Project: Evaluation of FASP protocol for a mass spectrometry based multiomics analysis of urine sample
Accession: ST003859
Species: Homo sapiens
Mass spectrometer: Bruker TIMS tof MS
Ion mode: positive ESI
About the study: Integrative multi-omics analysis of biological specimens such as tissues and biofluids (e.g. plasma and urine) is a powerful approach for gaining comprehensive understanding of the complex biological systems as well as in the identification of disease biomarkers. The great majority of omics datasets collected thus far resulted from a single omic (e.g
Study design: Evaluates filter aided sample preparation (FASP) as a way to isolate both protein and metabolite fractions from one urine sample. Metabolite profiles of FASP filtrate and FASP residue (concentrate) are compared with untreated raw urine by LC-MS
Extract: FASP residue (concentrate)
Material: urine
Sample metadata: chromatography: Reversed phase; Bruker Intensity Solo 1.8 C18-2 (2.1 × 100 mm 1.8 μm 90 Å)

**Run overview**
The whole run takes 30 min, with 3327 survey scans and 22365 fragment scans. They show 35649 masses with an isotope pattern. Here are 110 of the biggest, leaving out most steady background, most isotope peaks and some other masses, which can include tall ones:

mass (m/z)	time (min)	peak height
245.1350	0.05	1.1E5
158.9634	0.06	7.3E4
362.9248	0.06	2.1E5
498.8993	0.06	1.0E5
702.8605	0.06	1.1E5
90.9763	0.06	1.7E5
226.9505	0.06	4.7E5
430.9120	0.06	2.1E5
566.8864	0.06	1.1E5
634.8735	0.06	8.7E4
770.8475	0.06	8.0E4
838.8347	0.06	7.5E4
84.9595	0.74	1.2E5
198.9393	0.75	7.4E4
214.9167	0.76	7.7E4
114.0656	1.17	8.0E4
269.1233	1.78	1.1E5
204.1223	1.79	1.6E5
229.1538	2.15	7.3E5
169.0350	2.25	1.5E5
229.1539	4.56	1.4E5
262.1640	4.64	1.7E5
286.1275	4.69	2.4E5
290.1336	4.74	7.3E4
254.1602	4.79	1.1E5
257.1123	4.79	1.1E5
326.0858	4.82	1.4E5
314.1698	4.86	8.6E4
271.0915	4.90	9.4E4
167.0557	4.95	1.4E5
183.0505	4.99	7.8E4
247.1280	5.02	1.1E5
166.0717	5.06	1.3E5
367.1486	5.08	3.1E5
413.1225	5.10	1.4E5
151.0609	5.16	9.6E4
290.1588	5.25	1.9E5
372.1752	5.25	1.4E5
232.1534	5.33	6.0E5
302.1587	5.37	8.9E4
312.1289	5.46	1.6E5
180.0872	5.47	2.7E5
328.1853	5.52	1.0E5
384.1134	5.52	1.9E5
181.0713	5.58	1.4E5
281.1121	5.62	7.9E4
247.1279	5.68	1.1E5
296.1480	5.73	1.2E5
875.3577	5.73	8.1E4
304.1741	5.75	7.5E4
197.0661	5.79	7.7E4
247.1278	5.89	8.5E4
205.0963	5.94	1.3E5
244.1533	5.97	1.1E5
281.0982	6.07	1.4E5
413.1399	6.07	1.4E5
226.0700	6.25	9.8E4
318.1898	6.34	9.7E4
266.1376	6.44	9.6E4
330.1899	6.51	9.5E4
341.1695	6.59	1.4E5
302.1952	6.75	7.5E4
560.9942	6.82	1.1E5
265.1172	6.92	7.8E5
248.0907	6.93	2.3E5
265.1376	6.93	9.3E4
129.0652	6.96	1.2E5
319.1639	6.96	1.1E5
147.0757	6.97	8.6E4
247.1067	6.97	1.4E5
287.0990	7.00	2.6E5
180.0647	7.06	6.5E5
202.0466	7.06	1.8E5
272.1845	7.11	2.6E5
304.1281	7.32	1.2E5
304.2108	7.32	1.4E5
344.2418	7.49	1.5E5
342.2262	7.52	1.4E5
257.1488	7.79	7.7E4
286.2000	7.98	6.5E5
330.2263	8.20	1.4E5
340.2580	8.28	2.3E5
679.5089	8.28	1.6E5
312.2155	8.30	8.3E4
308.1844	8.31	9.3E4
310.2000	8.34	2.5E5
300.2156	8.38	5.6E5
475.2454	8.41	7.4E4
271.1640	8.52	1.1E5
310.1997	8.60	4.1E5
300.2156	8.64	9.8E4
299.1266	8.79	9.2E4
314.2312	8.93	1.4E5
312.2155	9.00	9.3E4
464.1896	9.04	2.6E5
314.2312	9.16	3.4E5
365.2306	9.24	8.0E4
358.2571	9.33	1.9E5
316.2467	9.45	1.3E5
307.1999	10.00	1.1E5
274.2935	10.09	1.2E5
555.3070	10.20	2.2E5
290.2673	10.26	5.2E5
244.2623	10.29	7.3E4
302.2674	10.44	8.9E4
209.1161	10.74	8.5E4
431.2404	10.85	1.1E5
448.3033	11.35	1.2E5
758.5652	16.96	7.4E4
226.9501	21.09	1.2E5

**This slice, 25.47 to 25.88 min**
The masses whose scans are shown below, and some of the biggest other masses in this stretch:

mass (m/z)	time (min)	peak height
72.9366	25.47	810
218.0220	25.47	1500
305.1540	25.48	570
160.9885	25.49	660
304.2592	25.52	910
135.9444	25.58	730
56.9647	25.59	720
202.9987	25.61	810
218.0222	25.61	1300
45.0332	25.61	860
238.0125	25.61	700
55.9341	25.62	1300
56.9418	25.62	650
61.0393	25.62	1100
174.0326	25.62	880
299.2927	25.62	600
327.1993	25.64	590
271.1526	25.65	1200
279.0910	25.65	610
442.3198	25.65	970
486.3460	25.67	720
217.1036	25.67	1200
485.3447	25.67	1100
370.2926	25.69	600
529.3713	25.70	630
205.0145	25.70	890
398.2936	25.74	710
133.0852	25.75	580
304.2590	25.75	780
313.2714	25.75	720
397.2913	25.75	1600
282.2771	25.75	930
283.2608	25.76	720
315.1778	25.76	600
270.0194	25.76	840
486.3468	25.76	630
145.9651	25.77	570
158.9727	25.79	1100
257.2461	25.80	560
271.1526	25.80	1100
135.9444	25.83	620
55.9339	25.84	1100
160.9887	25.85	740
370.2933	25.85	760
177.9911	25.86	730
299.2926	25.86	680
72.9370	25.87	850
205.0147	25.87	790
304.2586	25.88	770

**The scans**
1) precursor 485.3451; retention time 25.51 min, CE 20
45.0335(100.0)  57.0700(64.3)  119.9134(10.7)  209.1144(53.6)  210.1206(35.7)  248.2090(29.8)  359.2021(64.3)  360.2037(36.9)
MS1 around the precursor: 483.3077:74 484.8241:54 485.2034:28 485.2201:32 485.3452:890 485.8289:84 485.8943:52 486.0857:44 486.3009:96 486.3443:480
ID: Low-mass fragments fit 57.0700 C4H9+, 45.0335 C2H5O+. Formula: undetermined. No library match.

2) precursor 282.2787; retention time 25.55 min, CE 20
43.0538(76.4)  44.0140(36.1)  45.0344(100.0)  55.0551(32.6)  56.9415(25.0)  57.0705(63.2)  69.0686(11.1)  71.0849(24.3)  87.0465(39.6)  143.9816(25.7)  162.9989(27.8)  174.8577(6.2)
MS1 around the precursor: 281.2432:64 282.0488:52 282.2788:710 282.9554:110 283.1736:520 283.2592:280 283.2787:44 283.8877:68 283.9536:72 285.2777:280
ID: Ion formula probably C18H36NO+. This scan alone may not settle the call.

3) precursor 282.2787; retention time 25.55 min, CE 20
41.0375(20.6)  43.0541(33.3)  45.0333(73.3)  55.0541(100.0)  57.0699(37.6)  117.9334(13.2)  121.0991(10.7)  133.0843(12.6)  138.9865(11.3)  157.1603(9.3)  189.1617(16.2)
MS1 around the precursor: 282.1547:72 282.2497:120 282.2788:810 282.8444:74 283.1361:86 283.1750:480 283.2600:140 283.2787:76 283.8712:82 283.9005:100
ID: Ion formula probably C18H36NO+. Estimated probability 0.58.
Annotated peaks: m/z 57.0699 C4H9+; m/z 55.0541 C4H7+; m/z 45.0333 C2H5O+; m/z 43.0541 C3H7+; m/z 41.0375 C3H5+

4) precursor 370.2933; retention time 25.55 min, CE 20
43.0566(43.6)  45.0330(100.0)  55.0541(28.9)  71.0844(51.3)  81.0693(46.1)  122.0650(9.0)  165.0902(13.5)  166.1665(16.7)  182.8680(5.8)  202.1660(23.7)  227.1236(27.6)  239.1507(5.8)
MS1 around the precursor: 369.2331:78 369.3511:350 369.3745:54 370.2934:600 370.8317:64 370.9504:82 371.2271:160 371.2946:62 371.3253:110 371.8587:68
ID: Ion formula probably C21H40NO4+. Estimated probability 0.83.
Annotated peaks: m/z 165.0902 C10H13O2+; m/z 81.0693 C6H9+; m/z 71.0844 C5H11+; m/z 55.0541 C4H7+; m/z 45.0330 C2H5O+

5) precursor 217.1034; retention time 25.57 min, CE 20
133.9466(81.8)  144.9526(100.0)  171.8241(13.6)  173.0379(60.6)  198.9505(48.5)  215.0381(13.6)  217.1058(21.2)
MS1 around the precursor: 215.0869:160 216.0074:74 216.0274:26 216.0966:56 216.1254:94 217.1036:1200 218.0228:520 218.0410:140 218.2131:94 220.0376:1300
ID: Likely inorganic or metal-containing ion. This scan alone may not settle the call. Estimated probability 0.75.

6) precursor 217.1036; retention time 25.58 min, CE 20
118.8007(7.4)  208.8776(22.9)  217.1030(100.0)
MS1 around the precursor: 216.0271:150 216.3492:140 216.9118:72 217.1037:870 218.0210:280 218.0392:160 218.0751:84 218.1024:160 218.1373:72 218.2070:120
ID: Likely inorganic or metal-containing ion. This scan alone may not settle the call. Estimated probability 0.78.

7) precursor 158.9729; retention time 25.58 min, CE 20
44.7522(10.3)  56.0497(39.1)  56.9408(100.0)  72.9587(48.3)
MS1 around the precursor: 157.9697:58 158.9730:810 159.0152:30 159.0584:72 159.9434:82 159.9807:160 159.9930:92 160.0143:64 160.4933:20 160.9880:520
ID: Likely inorganic or metal-containing ion. This scan alone may not settle the call. Estimated probability 0.78.

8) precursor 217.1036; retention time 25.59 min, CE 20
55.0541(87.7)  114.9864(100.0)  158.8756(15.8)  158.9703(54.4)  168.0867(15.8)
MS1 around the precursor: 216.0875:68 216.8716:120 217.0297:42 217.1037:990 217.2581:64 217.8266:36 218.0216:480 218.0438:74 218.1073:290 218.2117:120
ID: Likely inorganic or metal-containing ion. This scan alone may not settle the call. Estimated probability 0.78.

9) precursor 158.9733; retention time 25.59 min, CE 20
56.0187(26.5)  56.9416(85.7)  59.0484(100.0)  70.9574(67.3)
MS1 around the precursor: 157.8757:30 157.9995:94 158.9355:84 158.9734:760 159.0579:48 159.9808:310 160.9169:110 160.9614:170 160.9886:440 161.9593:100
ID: Likely inorganic or metal-containing ion. Estimated probability 0.80.

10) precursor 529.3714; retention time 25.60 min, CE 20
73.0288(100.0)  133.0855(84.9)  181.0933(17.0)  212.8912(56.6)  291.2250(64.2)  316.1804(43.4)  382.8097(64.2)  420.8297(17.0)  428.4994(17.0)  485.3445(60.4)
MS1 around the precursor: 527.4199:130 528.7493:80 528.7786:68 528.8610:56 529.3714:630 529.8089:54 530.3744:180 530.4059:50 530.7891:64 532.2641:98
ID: Ion formula probably C29H53O8+.

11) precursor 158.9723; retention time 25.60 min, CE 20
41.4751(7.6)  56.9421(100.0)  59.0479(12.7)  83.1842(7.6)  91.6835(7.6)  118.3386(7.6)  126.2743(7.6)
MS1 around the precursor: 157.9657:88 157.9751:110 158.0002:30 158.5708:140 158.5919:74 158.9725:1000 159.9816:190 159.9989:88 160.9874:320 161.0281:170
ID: Likely inorganic or metal-containing ion. This scan alone may not settle the call. Estimated probability 0.78.

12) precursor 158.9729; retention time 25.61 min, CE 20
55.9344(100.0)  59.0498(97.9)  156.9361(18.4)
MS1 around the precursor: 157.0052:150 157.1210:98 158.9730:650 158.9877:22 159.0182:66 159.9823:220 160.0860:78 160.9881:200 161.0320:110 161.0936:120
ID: Likely inorganic or metal-containing ion. This scan alone may not settle the call. Estimated probability 0.78.

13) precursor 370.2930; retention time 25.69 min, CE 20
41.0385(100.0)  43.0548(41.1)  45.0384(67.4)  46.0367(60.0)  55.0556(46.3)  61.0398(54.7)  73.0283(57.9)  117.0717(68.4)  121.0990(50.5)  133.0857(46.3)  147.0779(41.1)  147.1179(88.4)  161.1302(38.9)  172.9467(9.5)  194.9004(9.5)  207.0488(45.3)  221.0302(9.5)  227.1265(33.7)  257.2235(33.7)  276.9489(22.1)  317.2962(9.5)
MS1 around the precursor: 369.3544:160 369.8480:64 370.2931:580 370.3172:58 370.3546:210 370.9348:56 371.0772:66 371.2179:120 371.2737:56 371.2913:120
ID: Ion formula probably C21H40NO4+. Some main peaks are unassigned, so the spectrum may be mixed. The spectrum may be mixed.

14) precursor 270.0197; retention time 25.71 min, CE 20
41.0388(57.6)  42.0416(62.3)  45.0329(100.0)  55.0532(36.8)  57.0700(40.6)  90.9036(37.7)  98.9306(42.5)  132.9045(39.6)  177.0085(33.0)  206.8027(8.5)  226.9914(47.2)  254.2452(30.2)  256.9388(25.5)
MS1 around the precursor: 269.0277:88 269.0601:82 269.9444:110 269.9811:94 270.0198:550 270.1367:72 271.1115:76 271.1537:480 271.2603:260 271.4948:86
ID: Low-mass fragments fit 57.0700 C4H9+, 45.0329 C2H5O+, 41.0388 C3H5+. Formula: undetermined. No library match.

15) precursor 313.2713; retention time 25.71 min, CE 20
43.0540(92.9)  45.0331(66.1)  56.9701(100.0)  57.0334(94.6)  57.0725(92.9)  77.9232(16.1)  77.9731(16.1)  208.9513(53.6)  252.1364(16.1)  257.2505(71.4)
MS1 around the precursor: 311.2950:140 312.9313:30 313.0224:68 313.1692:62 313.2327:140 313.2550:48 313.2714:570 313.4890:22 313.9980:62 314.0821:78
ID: Ion formula probably C19H37O3+. This scan alone may not settle the call. Some main peaks are unassigned, so the spectrum may be mixed.

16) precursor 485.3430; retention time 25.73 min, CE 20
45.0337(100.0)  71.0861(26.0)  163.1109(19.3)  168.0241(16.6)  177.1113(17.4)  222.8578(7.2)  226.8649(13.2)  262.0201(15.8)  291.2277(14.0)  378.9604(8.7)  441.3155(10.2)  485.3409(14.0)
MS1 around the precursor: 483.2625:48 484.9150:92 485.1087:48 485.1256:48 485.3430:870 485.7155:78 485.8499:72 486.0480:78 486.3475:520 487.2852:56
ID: Ion formula probably C27H49O7+. This scan alone may not settle the call. Estimated probability 0.73.
Annotated peaks: m/z 485.3409 C27H49O7+ precursor; m/z 163.1109 C11H15O+; m/z 71.0861 C5H11+; m/z 45.0337 C2H5O+
Chance of each structure for C27H48O7 [M+H]+: 29% CCCCCCCCCc1ccc(OCCOCCOCCOCCOCCOCCO)cc1; 5% CCCCCCCCCc1ccccc1OCCOCCOCCOCCOCCOCCO; 66% none of these

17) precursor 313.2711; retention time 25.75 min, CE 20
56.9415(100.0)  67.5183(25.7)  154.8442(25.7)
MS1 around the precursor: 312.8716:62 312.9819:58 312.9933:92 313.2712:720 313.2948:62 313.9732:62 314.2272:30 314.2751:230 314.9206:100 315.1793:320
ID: Ion formula probably C19H37O3+. This scan alone may not settle the call. Some main peaks are unassigned, so the spectrum may be mixed.

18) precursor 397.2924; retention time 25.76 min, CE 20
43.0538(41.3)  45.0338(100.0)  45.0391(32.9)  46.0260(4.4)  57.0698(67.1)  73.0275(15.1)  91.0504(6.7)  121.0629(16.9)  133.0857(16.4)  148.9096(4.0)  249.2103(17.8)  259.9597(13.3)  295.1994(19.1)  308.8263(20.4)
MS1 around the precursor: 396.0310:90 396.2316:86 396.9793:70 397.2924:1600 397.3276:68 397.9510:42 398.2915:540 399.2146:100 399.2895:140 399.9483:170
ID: Ranked ion formulas (unconfirmed): C23H41O5+, score 0.58. The first would be C23H40O5 as [M+H]+. If C23H41O5+: fragment formulas: 73.0275 C3H5O2+, 57.0698 C4H9+, 45.0338 C2H5O+, 43.0538 C3H7+. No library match.

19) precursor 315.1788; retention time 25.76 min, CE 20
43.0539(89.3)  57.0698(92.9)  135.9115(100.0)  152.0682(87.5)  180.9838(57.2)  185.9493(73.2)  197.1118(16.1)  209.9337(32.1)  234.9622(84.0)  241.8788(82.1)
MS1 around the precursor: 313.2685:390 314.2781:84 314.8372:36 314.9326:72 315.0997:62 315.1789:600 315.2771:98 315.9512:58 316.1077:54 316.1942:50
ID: Low-mass fragments fit 57.0698 C4H9+, 43.0539 C3H7+. Formula: undetermined. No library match.

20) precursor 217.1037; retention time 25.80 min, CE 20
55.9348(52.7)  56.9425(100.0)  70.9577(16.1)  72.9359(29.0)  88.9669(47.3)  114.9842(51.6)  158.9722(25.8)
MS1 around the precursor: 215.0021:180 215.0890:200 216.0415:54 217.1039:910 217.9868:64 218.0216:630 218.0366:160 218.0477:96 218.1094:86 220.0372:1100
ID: Likely inorganic or metal-containing ion. Estimated probability 0.80.

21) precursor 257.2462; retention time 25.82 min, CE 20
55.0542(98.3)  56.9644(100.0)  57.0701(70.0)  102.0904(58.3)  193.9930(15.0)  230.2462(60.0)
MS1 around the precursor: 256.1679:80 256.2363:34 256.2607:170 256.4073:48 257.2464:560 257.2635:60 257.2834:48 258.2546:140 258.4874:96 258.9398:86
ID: Ion formula probably C16H33O2+. Some main peaks are unassigned, so the spectrum may be mixed.

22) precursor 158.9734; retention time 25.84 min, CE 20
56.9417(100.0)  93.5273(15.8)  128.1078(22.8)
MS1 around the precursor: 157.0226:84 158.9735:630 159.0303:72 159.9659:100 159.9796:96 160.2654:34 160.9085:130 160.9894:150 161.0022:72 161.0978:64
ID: Probably not a sample metabolite as such: iron adduct ion, FeC4H7O3+. This scan alone may not settle the call. Estimated probability 0.90.

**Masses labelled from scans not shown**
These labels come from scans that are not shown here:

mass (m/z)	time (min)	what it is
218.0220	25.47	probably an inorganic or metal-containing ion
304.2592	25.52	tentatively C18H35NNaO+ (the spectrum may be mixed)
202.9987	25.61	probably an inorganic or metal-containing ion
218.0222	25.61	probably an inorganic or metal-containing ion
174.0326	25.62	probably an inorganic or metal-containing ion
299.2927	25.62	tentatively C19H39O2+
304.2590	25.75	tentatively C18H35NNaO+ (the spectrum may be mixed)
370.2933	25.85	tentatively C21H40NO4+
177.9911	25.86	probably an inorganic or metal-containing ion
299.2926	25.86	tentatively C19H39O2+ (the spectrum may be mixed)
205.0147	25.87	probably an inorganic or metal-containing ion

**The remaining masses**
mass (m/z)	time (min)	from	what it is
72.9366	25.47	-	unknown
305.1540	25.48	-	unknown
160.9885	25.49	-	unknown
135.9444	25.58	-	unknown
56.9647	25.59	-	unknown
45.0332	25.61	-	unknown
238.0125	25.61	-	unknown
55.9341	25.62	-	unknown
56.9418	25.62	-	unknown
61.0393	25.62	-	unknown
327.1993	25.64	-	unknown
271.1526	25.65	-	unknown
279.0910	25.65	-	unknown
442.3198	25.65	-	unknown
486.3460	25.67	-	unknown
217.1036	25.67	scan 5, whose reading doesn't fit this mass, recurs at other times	unknown (perhaps background, or a peak's tail)
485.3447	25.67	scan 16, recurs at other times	tentatively C27H49O7+ (perhaps background, or a peak's tail)
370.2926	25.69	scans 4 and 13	tentatively C21H40NO4+
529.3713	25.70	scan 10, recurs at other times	tentatively C29H53O8+ (perhaps background, or a peak's tail)
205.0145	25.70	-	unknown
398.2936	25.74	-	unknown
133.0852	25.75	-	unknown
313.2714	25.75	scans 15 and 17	tentatively C19H37O3+ (the spectrum may be mixed)
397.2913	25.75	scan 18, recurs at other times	unknown (perhaps background, or a peak's tail)
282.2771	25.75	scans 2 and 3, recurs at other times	tentatively C18H36NO+ (perhaps background, or a peak's tail)
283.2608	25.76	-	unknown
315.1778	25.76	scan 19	unknown
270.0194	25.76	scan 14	unknown
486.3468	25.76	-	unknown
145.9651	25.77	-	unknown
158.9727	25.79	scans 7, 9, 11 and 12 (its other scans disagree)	probably an inorganic or metal-containing ion
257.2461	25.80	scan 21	tentatively C16H33O2+ (the spectrum may be mixed)
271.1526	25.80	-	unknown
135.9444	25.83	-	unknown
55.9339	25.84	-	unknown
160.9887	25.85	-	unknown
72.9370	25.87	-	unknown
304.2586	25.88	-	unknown